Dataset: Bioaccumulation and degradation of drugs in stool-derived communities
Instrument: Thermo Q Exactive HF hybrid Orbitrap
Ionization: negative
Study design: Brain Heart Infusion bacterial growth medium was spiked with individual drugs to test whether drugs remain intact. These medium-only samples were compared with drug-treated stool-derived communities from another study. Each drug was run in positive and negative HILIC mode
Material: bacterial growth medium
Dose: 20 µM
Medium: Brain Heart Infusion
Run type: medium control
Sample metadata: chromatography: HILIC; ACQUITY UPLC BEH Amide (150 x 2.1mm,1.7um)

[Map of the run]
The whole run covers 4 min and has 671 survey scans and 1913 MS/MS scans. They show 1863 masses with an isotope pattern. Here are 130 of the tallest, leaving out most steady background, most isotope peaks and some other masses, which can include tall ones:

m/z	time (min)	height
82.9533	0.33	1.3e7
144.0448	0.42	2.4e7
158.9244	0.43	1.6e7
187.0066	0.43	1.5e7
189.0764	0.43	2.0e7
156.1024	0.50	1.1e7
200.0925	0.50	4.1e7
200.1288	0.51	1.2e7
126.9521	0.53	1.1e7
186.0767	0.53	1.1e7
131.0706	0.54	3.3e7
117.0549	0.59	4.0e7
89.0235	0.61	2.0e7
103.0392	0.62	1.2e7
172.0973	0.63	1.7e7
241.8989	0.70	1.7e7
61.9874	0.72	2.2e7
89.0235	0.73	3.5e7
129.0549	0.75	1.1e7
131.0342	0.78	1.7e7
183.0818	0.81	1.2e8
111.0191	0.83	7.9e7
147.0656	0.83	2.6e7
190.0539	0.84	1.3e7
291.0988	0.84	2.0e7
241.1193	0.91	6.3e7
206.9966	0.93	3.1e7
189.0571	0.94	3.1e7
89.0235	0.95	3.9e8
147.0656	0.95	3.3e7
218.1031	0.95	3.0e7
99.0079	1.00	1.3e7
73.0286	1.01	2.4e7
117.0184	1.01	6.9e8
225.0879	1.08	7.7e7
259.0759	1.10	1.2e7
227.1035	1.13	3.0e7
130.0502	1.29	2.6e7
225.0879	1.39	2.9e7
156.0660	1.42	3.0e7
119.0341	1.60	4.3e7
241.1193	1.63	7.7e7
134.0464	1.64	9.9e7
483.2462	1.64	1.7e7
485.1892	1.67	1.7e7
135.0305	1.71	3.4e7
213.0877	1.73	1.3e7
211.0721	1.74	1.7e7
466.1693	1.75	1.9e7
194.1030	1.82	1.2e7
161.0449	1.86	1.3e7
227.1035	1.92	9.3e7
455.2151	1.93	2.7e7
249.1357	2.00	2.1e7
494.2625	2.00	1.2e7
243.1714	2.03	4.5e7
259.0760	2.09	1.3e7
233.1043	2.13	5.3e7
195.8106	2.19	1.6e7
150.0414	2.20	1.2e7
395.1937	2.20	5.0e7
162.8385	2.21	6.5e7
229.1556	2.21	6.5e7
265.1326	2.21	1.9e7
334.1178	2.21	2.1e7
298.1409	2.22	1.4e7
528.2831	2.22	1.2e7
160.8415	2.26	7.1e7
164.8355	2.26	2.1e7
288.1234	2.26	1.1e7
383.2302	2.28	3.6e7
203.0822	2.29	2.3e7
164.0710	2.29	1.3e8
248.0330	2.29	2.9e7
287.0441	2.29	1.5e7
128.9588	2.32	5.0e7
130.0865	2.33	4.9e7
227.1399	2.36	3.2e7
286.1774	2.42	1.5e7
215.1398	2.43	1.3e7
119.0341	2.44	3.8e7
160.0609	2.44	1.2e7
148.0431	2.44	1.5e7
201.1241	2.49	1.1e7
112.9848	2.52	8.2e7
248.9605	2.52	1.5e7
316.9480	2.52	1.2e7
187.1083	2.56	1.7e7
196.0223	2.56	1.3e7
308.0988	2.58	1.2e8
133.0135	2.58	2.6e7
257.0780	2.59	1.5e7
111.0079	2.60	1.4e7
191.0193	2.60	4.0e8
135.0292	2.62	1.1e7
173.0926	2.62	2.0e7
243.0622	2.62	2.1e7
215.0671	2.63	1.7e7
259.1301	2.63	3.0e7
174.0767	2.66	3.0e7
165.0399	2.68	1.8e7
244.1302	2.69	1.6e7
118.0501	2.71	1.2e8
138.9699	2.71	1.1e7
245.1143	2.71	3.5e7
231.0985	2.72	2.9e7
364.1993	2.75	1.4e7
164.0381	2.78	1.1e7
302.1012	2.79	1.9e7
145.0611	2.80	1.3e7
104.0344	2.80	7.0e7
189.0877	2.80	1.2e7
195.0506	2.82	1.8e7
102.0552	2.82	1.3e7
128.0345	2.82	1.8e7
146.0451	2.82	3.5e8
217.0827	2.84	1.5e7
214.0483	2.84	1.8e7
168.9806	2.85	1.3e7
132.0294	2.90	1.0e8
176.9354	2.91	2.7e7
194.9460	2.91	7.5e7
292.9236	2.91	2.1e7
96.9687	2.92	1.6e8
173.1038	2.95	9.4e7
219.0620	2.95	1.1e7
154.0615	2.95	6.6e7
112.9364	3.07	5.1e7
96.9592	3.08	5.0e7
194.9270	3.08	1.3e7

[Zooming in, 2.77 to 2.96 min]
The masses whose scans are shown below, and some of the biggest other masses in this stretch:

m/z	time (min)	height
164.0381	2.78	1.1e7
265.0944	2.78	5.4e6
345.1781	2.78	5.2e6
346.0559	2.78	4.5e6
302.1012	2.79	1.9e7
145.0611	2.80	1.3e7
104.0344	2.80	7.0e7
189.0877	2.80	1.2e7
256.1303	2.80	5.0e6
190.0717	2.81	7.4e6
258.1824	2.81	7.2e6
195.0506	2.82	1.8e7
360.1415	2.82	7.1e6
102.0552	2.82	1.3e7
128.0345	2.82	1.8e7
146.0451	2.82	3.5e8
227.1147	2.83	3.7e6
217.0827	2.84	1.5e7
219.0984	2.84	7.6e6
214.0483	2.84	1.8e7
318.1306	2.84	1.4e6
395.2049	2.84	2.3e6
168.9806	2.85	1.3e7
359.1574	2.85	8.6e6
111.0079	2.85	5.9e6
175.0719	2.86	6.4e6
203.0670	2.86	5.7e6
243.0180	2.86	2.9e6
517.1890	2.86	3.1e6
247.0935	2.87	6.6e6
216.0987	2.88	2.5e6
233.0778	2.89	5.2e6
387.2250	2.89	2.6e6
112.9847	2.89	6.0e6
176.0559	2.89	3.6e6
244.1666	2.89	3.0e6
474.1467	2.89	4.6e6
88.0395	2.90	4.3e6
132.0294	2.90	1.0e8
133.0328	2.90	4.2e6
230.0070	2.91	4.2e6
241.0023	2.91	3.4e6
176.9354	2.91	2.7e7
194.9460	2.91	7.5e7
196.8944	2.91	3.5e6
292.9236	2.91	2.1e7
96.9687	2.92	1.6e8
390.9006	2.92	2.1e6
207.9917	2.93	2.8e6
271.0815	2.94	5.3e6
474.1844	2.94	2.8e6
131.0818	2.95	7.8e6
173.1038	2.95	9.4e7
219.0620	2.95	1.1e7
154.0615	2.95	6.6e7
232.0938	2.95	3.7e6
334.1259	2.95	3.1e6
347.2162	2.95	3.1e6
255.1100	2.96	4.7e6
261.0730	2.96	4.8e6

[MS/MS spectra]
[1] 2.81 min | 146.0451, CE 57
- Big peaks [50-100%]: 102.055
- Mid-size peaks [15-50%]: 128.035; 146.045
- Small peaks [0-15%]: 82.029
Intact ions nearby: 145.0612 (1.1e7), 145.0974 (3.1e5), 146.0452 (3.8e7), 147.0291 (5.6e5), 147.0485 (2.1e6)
Ion formula C5H8NO4-; adduct and structure open. Possibly formed in the source. (p = 1.00).
Annotated peaks:
  m/z 102.055 C4H8NO2- loss of CO2
  m/z 128.035 C5H6NO3- loss of H2O
  m/z 146.045 C5H8NO4- precursor

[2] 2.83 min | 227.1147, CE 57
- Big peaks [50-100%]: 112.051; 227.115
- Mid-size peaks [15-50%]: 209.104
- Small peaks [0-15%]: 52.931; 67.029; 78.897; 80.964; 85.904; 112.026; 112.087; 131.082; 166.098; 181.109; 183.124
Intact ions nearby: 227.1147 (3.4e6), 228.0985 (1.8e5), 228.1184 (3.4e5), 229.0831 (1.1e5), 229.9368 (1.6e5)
Ion formula probably C9H15N4O3-. This ion alone may not settle the call. (p = 0.75).
Annotated peaks:
  m/z 67.029 C3H3N2-
  m/z 112.051 C4H6N3O-
  m/z 131.082 C5H11N2O2- loss of C4H4N2O
  m/z 183.124 C8H15N4O- loss of CO2
  m/z 209.104 C9H13N4O2- loss of H2O
  m/z 227.115 C9H15N4O3- precursor

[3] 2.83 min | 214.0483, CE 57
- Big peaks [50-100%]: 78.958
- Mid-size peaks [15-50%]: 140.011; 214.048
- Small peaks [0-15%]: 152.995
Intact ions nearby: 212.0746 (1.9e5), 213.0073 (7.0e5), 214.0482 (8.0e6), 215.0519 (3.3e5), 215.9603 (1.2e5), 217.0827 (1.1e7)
Ion formula C5H13NO6P-; adduct and structure open. (p = 1.00).
Annotated peaks:
  m/z 78.958 O3P-
  m/z 140.011 C2H7NO4P- loss of C3H6O2
  m/z 152.995 C3H6O5P- loss of C2H7NO
  m/z 214.048 C5H13NO6P- precursor

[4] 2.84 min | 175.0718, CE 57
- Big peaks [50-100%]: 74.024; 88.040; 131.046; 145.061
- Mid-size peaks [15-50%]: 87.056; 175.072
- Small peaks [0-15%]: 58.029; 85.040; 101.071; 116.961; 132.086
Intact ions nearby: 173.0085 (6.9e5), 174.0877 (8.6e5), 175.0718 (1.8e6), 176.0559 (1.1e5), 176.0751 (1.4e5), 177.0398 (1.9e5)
Ion C6H11N2O4-, likely [M-H]- of C6H12N2O4; structure open. (p = 0.99).
Candidates for C6H12N2O4 [M-H]-, with the chance of each:
  H-Thr-Gly-OH, CC(O)C(N)C(=O)NCC(=O)O, p=0.43
  H-ser-ala-oh, CC(NC(=O)C(N)CO)C(=O)O, p=0.07
  Glycyl-dl-threonine, CC(O)C(NC(=O)CN)C(=O)O, p=0.06
  other, p=0.44
Annotated peaks:
  m/z 74.024 C2H4NO2-
  m/z 87.056 C3H7N2O- loss of C3H4O3
  m/z 88.040 C3H6NO2- loss of C3H5NO2
  m/z 101.071 C4H9N2O- loss of C2H2O3
  m/z 131.046 C4H7N2O3- loss of C2H4O
  m/z 145.061 C5H9N2O3- loss of CH2O
  m/z 175.072 C6H11N2O4- precursor

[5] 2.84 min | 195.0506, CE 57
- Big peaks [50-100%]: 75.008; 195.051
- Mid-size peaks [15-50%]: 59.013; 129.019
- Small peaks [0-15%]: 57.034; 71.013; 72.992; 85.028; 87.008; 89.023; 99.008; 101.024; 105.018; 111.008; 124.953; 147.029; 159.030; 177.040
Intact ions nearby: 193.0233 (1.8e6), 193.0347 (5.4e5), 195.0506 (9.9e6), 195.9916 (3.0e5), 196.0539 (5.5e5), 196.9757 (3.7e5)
C6H12O7, [M-H]-: Gluconic acid or an isomer (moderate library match). O=C(O)C(O)C(O)C(O)C(O)CO.
Annotated peaks:
  m/z 57.034 C3H5O-
  m/z 59.013 C2H3O2-
  m/z 71.013 C3H3O2-
  m/z 72.992 C2HO3-
  m/z 75.008 C2H3O3-
  m/z 85.028 C4H5O2-
  m/z 87.008 C3H3O3-
  m/z 89.023 C3H5O3-
  m/z 99.008 C4H3O3-
  m/z 129.019 C5H5O4-
  m/z 159.030 C6H7O5- loss of 2 H2O
  m/z 177.040 C6H9O6- loss of H2O
  m/z 195.051 C6H11O7- precursor

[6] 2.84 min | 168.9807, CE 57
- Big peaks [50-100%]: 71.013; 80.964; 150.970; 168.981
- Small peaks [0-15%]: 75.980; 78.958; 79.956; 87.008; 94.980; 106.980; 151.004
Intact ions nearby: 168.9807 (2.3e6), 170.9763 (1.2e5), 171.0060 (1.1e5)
Likely 3-sulfolactic acid, O=C(O)C(O)CS(=O)(=O)O (C3H6O6S, [M-H]-). (p = 0.77).
Candidates for C3H6O6S [M-H]-, with the chance of each:
  3-sulfolactic acid, O=C(O)C(O)CS(=O)(=O)O, p=0.77
  other, p=0.23
Annotated peaks:
  m/z 71.013 C3H3O2- loss of H2O4S
  m/z 80.964 HO3S- loss of C3H4O3
  m/z 150.970 C3H3O5S- loss of H2O
  m/z 168.981 C3H5O6S- precursor

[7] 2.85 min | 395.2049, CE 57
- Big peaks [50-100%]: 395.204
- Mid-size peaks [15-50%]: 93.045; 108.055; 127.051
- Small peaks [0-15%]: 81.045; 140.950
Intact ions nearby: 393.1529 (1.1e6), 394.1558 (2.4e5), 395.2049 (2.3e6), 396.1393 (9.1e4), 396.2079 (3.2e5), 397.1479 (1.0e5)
Ion C17H27N6O5-, likely [M-H]- of C17H28N6O5; structure open. A better scan would help confirm this. (p = 0.92).
Candidates for C17H28N6O5 [M-H]-, with the chance of each:
  CC(C)CC(NC(=O)C(N)Cc1cnc[nH]1)C(=O)NC(CCC(N)=O)C(=O)O, p=0.06
  CCC(C)C(NC(=O)C(N)Cc1cnc[nH]1)C(=O)NC(CCC(N)=O)C(=O)O, p=0.05
  other, p=0.89
Annotated peaks:
  m/z 81.045 C4H5N2-
  m/z 93.045 C5H5N2-
  m/z 108.055 C5H6N3-
  m/z 127.051 C5H7N2O2-
  m/z 395.204 C17H27N6O5- precursor

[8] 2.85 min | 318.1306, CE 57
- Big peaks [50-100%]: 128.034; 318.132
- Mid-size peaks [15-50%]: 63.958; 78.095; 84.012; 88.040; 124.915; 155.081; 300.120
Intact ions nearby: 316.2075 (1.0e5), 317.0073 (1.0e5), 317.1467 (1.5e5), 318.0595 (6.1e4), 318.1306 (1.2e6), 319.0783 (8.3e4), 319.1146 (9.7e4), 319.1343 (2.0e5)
Ion formula probably C12H20N3O7-. (p = 0.63).
Candidates for C12H21N3O7 [M-H]-, with the chance of each:
  gamma-glutamyl-meso-diaminopimelic acid, NC(CCCC(NC(=O)CCC(N)C(=O)O)C(=O)O)C(=O)O, p=0.46
  other, p=0.54
Annotated peaks:
  m/z 88.040 C3H6NO2-
  m/z 128.034 C5H6NO3-
  m/z 155.081 C7H11N2O2-
  m/z 300.120 C12H18N3O6- loss of H2O
  m/z 318.132 C12H20N3O7- precursor

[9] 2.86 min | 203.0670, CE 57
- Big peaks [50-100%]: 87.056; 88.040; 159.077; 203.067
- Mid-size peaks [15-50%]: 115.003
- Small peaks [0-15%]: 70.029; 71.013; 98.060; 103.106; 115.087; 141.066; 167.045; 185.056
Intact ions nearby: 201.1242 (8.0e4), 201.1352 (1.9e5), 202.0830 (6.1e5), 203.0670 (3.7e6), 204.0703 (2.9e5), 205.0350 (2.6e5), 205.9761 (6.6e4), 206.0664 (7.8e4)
Ion formula C7H11N2O5-; adduct and structure open. (p = 1.00).
Annotated peaks:
  m/z 70.029 C3H4NO-
  m/z 71.013 C3H3O2-
  m/z 87.056 C3H7N2O-
  m/z 88.040 C3H6NO2-
  m/z 115.003 C4H3O4- loss of C3H8N2O
  m/z 115.087 C5H11N2O- loss of C2O4
  m/z 159.077 C6H11N2O3- loss of CO2
  m/z 185.056 C7H9N2O4- loss of H2O
  m/z 203.067 C7H11N2O5- precursor

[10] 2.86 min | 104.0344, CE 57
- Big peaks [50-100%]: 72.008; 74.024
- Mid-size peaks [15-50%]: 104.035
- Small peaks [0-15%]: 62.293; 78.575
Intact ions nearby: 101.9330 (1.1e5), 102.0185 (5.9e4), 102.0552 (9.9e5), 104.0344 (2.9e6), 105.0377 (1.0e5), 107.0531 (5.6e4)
Likely SERINE, NC(CO)C(=O)O (C3H7NO3, [M-H]-). A better scan would help confirm this. (p = 0.86).
Candidates for C3H7NO3 [M-H]-, with the chance of each:
  SERINE, NC(CO)C(=O)O, p=0.86
  other, p=0.14
Annotated peaks:
  m/z 72.008 C2H2NO2- loss of CH4O
  m/z 74.024 C2H4NO2- glycinate
  m/z 104.035 C3H6NO3- precursor

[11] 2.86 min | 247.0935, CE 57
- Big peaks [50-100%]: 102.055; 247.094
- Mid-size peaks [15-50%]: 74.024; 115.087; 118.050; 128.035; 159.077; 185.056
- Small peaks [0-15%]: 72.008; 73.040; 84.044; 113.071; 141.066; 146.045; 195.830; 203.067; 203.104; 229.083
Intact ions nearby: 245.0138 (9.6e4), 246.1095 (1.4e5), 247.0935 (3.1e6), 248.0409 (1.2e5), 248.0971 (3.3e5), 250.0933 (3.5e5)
[M-H]- of C9H16N2O6; a weak lead is Thr-Glu, CC(O)C(N)C(=O)NC(CCC(=O)O)C(=O)O or something close to it. (p = 0.66).
Annotated peaks:
  m/z 72.008 C2H2NO2-
  m/z 73.040 C2H5N2O-
  m/z 74.024 C2H4NO2-
  m/z 84.044 C4H6NO-
  m/z 102.055 C4H8NO2-
  m/z 113.071 C5H9N2O-
  m/z 115.087 C5H11N2O-
  m/z 118.050 C4H8NO3-
  m/z 128.035 C5H6NO3-
  m/z 141.066 C6H9N2O2-
  m/z 146.045 C5H8NO4-
  m/z 159.077 C6H11N2O3- loss of C3H4O3
  m/z 185.056 C7H9N2O4- loss of C2H6O2
  m/z 203.067 C7H11N2O5- loss of C2H4O
  m/z 203.104 C8H15N2O4- loss of CO2
  m/z 229.083 C9H13N2O5- loss of H2O
  m/z 247.094 C9H15N2O6- precursor

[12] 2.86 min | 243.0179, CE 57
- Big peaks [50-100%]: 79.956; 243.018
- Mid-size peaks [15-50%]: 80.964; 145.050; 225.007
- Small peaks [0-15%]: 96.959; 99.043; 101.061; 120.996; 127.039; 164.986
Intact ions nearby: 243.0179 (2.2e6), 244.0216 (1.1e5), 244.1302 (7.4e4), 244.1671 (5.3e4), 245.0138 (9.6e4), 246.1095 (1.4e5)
Ion C6H11O8S-, likely [M-H]- of C6H12O8S; structure open. (p = 0.97).
Annotated peaks:
  m/z 80.964 HO3S-
  m/z 96.959 HO4S-
  m/z 120.996 C3H5O3S-
  m/z 127.039 C6H7O3-
  m/z 145.050 C6H9O4- loss of H2O4S
  m/z 164.986 C4H5O5S- loss of C2H6O3
  m/z 225.007 C6H9O7S- loss of H2O
  m/z 243.018 C6H11O8S- precursor

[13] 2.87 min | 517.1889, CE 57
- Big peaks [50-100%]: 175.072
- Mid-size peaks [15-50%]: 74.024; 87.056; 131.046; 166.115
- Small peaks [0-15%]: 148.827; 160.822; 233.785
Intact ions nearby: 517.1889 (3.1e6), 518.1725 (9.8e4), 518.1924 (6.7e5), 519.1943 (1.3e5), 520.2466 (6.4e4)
No formula scored well. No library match.

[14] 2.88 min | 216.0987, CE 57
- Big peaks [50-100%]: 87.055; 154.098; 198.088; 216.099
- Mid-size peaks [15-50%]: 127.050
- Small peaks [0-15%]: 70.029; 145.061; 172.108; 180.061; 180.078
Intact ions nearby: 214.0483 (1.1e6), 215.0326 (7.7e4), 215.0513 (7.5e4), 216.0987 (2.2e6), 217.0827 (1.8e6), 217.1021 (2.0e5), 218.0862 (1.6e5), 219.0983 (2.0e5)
Alanyl-l-glutamine, C8H15N3O4, [M-H]-, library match (level 2). SMILES CC(N)C(=O)NC(CCC(N)=O)C(=O)O.
Annotated peaks:
  m/z 87.055 C3H7N2O-
  m/z 127.050 C5H7N2O2- loss of C3H7NO2
  m/z 145.061 C5H9N2O3- loss of C3H5NO
  m/z 154.098 C7H12N3O- loss of CH2O3
  m/z 172.108 C7H14N3O2- loss of CO2
  m/z 180.078 C8H10N3O2- loss of 2 H2O
  m/z 198.088 C8H12N3O3- loss of H2O
  m/z 216.099 C8H14N3O4- precursor

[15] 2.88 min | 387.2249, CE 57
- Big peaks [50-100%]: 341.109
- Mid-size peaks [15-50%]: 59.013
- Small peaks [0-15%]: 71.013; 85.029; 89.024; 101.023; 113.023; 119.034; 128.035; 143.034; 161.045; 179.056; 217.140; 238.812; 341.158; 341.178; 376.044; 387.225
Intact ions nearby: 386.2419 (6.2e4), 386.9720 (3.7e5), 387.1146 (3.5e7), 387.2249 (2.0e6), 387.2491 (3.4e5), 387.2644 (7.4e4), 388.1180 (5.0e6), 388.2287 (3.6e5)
Reads as magnesium adduct ion (MgC15H38NO6Cl-). (p = 0.51) The spectrum may be mixed.

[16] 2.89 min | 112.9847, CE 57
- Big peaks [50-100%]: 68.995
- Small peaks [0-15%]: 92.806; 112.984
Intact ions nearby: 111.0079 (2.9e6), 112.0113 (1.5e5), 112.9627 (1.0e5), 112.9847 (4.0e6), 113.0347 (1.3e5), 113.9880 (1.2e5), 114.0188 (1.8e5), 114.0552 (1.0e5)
Ion C2F3O2-, likely [M-H]- of C2HF3O2; structure open. A better scan would help confirm this. (p = 0.90).
Candidates for C2HF3O2 [M-H]-, with the chance of each:
  Trifluoroacetic acid, O=C(O)C(F)(F)F, p=0.43
  2,2-difluoro-2-hydroxyacetyl fluoride, O=C(F)C(O)(F)F, p=0.04
  other, p=0.53
Annotated peaks:
  m/z 68.995 CF3- loss of CO2
  m/z 112.984 C2F3O2- precursor

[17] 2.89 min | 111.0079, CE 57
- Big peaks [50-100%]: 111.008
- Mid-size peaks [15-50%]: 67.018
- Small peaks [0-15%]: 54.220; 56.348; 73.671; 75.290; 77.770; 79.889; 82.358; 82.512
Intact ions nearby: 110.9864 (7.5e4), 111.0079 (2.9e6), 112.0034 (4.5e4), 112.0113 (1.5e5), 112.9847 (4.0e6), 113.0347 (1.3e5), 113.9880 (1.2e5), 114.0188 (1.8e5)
Ion formula C5H3O3-; adduct and structure open. A better scan would help confirm this.

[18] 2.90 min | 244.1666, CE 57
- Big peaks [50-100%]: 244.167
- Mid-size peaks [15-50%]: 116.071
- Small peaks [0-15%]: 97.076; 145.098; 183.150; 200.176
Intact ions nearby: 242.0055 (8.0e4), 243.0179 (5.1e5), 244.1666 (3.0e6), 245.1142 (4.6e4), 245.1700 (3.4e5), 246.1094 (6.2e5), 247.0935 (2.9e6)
[M-H]- of C11H23N3O3; a weak lead is Lysylvaline, CC(C)C(NC(=O)C(N)CCCCN)C(=O)O or something close to it. (p = 0.67).
Annotated peaks:
  m/z 97.076 C5H9N2-
  m/z 116.071 C5H10NO2-
  m/z 145.098 C6H13N2O2- loss of C5H9NO
  m/z 183.150 C10H19N2O- loss of CH3NO2
  m/z 200.176 C10H22N3O- loss of CO2
  m/z 244.167 C11H22N3O3- precursor

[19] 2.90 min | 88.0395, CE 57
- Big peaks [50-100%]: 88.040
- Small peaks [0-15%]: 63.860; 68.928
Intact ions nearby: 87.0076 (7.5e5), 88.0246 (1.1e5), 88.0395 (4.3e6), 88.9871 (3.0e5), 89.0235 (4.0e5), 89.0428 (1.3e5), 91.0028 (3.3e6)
Ion formula probably C3H6NO2-. Possibly formed in the source.

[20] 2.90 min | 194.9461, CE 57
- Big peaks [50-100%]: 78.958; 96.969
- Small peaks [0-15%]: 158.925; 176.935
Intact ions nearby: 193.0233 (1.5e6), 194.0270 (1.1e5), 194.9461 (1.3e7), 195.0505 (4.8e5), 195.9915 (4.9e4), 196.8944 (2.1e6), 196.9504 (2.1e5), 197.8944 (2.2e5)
Reads as inorganic or metal-containing ion. (p = 0.80)

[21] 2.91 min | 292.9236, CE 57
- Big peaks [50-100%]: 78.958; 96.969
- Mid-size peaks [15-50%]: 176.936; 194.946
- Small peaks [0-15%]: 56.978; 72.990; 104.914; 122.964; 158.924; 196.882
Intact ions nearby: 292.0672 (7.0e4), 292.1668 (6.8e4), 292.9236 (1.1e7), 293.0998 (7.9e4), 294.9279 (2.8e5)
Reads as inorganic or metal-containing ion. (p = 0.80)

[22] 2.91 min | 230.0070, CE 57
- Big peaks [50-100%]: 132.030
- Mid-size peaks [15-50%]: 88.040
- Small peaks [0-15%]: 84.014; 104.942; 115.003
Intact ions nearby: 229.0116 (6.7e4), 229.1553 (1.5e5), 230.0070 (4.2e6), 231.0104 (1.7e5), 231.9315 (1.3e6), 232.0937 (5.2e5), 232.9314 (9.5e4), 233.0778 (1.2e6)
Ion C4H9NO8P-, likely [M-H]- of C4H10NO8P; structure open. (p = 0.86).
Candidates for C4H10NO8P [M-H]-, with the chance of each:
  2-amino-3,4-dihydroxy-4-phosphonooxybutanoic acid, NC(C(=O)O)C(O)C(O)OP(=O)(O)O, p=0.28
  NC(CC(O)(O)OP(=O)(O)O)C(=O)O (in silico), p=0.08
  other, p=0.64
Annotated peaks:
  m/z 88.040 C3H6NO2-
  m/z 115.003 C4H3O4-
  m/z 132.030 C4H6NO4- loss of H3PO4

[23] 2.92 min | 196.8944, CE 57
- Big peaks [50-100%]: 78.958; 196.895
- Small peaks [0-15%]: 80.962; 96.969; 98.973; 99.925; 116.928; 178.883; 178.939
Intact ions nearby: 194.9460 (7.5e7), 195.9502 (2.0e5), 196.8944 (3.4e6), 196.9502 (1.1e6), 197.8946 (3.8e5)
Reads as inorganic or metal-containing ion. (p = 0.80)

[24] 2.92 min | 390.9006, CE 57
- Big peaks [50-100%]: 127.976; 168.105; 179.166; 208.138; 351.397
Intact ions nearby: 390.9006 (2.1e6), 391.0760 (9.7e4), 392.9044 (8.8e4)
Reads as inorganic or metal-containing ion. A better scan would help confirm this. (p = 0.78)

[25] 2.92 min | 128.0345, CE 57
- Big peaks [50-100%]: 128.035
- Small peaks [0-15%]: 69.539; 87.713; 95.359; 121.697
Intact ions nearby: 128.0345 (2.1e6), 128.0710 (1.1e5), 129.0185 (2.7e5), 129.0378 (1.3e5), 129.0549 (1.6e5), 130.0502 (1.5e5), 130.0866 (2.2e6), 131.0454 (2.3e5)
Comes out with scan 1, whose fragments include this mass, so it may be a piece broken off in the ion source. Without that clue: Ion formula probably C5H6NO3-. A better scan would help confirm this.

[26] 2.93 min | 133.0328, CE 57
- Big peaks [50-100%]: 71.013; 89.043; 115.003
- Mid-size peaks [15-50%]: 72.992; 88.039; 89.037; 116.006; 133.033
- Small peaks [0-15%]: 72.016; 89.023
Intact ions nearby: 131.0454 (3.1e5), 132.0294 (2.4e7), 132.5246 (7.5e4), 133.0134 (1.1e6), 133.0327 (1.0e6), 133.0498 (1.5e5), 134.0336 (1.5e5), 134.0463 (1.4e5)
[M-H]- of C4H7NO4; best candidate, uncertain: Aspartic acid, NC(CC(=O)O)C(=O)O. What was isolated is the M+1 isotope of that ion. (p = 0.51) The spectrum may be mixed.

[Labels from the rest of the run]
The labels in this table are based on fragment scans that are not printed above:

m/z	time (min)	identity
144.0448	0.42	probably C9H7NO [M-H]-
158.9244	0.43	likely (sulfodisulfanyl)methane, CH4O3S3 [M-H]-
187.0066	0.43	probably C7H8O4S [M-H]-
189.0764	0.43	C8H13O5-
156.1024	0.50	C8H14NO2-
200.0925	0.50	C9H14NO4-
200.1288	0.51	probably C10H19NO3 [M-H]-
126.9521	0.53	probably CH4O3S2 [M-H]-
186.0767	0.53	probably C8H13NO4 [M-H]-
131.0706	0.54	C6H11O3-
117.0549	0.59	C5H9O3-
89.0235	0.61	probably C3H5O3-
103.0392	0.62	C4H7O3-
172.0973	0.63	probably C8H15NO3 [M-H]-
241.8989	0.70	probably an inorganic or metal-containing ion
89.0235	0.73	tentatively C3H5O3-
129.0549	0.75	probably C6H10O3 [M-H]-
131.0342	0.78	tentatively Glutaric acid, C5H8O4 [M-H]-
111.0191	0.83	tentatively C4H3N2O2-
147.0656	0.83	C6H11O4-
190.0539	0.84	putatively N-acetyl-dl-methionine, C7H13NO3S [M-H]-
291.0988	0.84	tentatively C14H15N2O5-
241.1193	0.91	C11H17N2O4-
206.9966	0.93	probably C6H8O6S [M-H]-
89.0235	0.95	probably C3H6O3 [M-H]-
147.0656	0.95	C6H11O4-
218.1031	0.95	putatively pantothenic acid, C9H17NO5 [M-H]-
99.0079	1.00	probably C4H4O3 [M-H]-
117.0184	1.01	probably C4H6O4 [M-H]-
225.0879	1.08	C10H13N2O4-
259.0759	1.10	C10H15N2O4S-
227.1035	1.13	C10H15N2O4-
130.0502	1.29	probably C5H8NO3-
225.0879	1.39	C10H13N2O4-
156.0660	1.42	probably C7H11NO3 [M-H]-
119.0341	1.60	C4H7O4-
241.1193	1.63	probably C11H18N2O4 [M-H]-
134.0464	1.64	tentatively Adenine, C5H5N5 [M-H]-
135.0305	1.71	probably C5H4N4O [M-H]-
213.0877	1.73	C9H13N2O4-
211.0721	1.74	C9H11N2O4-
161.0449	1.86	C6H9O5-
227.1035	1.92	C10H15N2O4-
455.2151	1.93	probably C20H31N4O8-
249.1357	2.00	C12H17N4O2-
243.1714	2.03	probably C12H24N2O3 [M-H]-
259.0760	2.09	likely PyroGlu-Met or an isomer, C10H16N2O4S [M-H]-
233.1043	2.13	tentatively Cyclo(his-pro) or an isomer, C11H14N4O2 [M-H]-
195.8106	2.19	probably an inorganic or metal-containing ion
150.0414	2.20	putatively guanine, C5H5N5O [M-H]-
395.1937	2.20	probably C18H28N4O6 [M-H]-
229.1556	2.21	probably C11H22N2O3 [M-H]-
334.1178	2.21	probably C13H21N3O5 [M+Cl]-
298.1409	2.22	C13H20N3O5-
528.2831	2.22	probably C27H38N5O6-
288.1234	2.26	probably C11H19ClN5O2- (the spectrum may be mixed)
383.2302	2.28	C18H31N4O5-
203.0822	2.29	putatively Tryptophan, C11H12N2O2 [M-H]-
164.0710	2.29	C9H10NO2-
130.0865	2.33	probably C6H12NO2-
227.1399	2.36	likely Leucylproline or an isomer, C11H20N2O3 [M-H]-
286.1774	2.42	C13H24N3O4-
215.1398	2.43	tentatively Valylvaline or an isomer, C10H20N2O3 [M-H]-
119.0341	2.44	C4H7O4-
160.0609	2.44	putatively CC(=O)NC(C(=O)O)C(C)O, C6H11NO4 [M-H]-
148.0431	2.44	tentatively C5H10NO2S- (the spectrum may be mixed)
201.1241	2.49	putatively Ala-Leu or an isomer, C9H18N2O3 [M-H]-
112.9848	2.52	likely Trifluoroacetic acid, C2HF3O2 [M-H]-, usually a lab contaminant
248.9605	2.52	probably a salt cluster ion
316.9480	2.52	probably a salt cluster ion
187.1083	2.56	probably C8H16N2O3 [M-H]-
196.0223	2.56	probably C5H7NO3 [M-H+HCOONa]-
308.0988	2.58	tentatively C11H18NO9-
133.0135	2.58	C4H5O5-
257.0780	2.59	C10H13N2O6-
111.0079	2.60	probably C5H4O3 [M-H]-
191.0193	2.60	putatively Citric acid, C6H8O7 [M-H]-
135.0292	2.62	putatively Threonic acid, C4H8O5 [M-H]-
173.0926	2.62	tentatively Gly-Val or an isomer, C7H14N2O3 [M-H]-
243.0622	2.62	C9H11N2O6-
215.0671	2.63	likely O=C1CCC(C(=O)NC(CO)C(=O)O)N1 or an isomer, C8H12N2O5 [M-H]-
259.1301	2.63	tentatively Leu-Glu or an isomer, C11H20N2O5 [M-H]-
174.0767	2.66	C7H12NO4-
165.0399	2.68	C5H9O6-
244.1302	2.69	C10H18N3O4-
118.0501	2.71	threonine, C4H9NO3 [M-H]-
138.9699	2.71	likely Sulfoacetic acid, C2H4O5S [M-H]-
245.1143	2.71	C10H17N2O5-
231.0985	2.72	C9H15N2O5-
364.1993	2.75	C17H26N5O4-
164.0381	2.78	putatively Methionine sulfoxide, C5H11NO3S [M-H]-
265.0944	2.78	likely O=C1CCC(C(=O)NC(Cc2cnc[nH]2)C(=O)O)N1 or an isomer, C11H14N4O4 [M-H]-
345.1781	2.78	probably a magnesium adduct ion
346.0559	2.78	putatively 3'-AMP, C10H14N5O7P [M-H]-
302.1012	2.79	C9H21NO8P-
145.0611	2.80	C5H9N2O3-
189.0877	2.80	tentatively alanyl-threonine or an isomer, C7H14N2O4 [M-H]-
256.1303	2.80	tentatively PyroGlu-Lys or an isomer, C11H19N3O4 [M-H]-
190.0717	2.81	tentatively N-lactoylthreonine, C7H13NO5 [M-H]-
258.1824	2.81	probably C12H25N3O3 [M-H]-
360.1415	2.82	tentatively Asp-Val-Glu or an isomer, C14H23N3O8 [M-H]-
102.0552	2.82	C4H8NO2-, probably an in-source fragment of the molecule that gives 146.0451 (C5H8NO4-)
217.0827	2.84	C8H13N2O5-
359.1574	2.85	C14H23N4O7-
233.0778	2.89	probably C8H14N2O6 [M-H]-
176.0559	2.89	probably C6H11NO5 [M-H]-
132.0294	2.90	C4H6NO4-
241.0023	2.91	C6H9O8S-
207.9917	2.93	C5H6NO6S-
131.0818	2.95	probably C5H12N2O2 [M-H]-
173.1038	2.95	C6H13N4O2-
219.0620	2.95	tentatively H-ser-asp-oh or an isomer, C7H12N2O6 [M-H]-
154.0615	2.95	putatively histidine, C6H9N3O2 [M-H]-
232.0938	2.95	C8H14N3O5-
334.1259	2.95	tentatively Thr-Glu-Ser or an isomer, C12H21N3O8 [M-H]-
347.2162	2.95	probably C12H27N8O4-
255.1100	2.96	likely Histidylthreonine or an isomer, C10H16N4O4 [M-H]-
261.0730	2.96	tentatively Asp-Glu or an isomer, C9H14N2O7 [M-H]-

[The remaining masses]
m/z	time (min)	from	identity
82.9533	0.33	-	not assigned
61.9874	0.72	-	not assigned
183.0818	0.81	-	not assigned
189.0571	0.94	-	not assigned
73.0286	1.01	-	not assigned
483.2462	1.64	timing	probably [2M-H]- of the molecule that gives 241.1193 (C11H18N2O4)
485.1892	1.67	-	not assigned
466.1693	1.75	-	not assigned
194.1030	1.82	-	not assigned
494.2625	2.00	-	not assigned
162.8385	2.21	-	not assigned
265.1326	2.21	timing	probably [M+Cl]- of the molecule that gives 229.1556 (C11H22N2O3)
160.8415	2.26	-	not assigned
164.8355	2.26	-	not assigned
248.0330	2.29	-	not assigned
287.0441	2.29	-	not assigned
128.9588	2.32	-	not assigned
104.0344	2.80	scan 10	likely SERINE, C3H7NO3 [M-H]-
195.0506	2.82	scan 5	tentatively Gluconic acid or an isomer, C6H12O7 [M-H]-
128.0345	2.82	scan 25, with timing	C5H6NO3-, probably an in-source fragment of the molecule that gives 146.0451 (C5H8NO4-)
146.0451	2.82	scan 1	C5H8NO4-
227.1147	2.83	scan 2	tentatively C9H15N4O3-
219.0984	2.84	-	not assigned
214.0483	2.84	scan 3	C5H13NO6P-
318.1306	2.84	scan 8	tentatively C12H20N3O7-
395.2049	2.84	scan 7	probably C17H28N6O5 [M-H]-
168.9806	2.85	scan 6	likely 3-sulfolactic acid, C3H6O6S [M-H]-
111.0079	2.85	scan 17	probably C5H3O3-
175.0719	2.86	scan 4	probably C6H12N2O4 [M-H]-
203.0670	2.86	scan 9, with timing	C7H11N2O5-, probably an in-source fragment of the molecule that gives 247.0935 (tentatively Thr-Glu or an isomer)
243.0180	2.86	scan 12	probably C6H12O8S [M-H]-
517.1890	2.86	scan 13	not assigned
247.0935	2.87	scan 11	tentatively Thr-Glu or an isomer, C9H16N2O6 [M-H]-
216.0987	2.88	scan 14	putatively Alanyl-l-glutamine, C8H15N3O4 [M-H]-
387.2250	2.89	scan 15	probably a magnesium adduct ion
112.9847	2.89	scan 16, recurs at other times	probably C2HF3O2 [M-H]- (perhaps background, or a peak's tail)
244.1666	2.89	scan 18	tentatively Lysylvaline or an isomer, C11H23N3O3 [M-H]-
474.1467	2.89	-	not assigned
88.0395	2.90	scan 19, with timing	C3H6NO2-, probably an in-source fragment of the molecule that gives 230.0070 (C4H10NO8P)
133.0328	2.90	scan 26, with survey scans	probably an isotope peak of 132.0294
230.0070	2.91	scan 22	probably C4H10NO8P [M-H]-
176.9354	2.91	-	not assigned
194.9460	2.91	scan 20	probably an inorganic or metal-containing ion
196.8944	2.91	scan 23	probably an inorganic or metal-containing ion
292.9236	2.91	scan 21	probably an inorganic or metal-containing ion
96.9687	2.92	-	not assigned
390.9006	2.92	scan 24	probably an inorganic or metal-containing ion
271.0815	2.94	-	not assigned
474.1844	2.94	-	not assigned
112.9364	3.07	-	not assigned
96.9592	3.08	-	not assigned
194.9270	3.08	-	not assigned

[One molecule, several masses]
- At 1.63 min, 2 masses probably come from one molecule, C11H18N2O4: 241.1193 [M-H]- and 483.2462 [2M-H]-.
- At 2.21 min, 2 masses probably come from one molecule, C11H22N2O3: 229.1556 [M-H]- and 265.1326 [M+Cl]-.
- At 2.87 min, 2 masses probably come from one molecule, tentatively Thr-Glu or an isomer (C9H16N2O6): 247.0935 [M-H]- and 203.0670 fragment.
- At 2.91 min, 2 masses probably come from one molecule, C4H10NO8P: 230.0070 [M-H]- and 88.0395 fragment.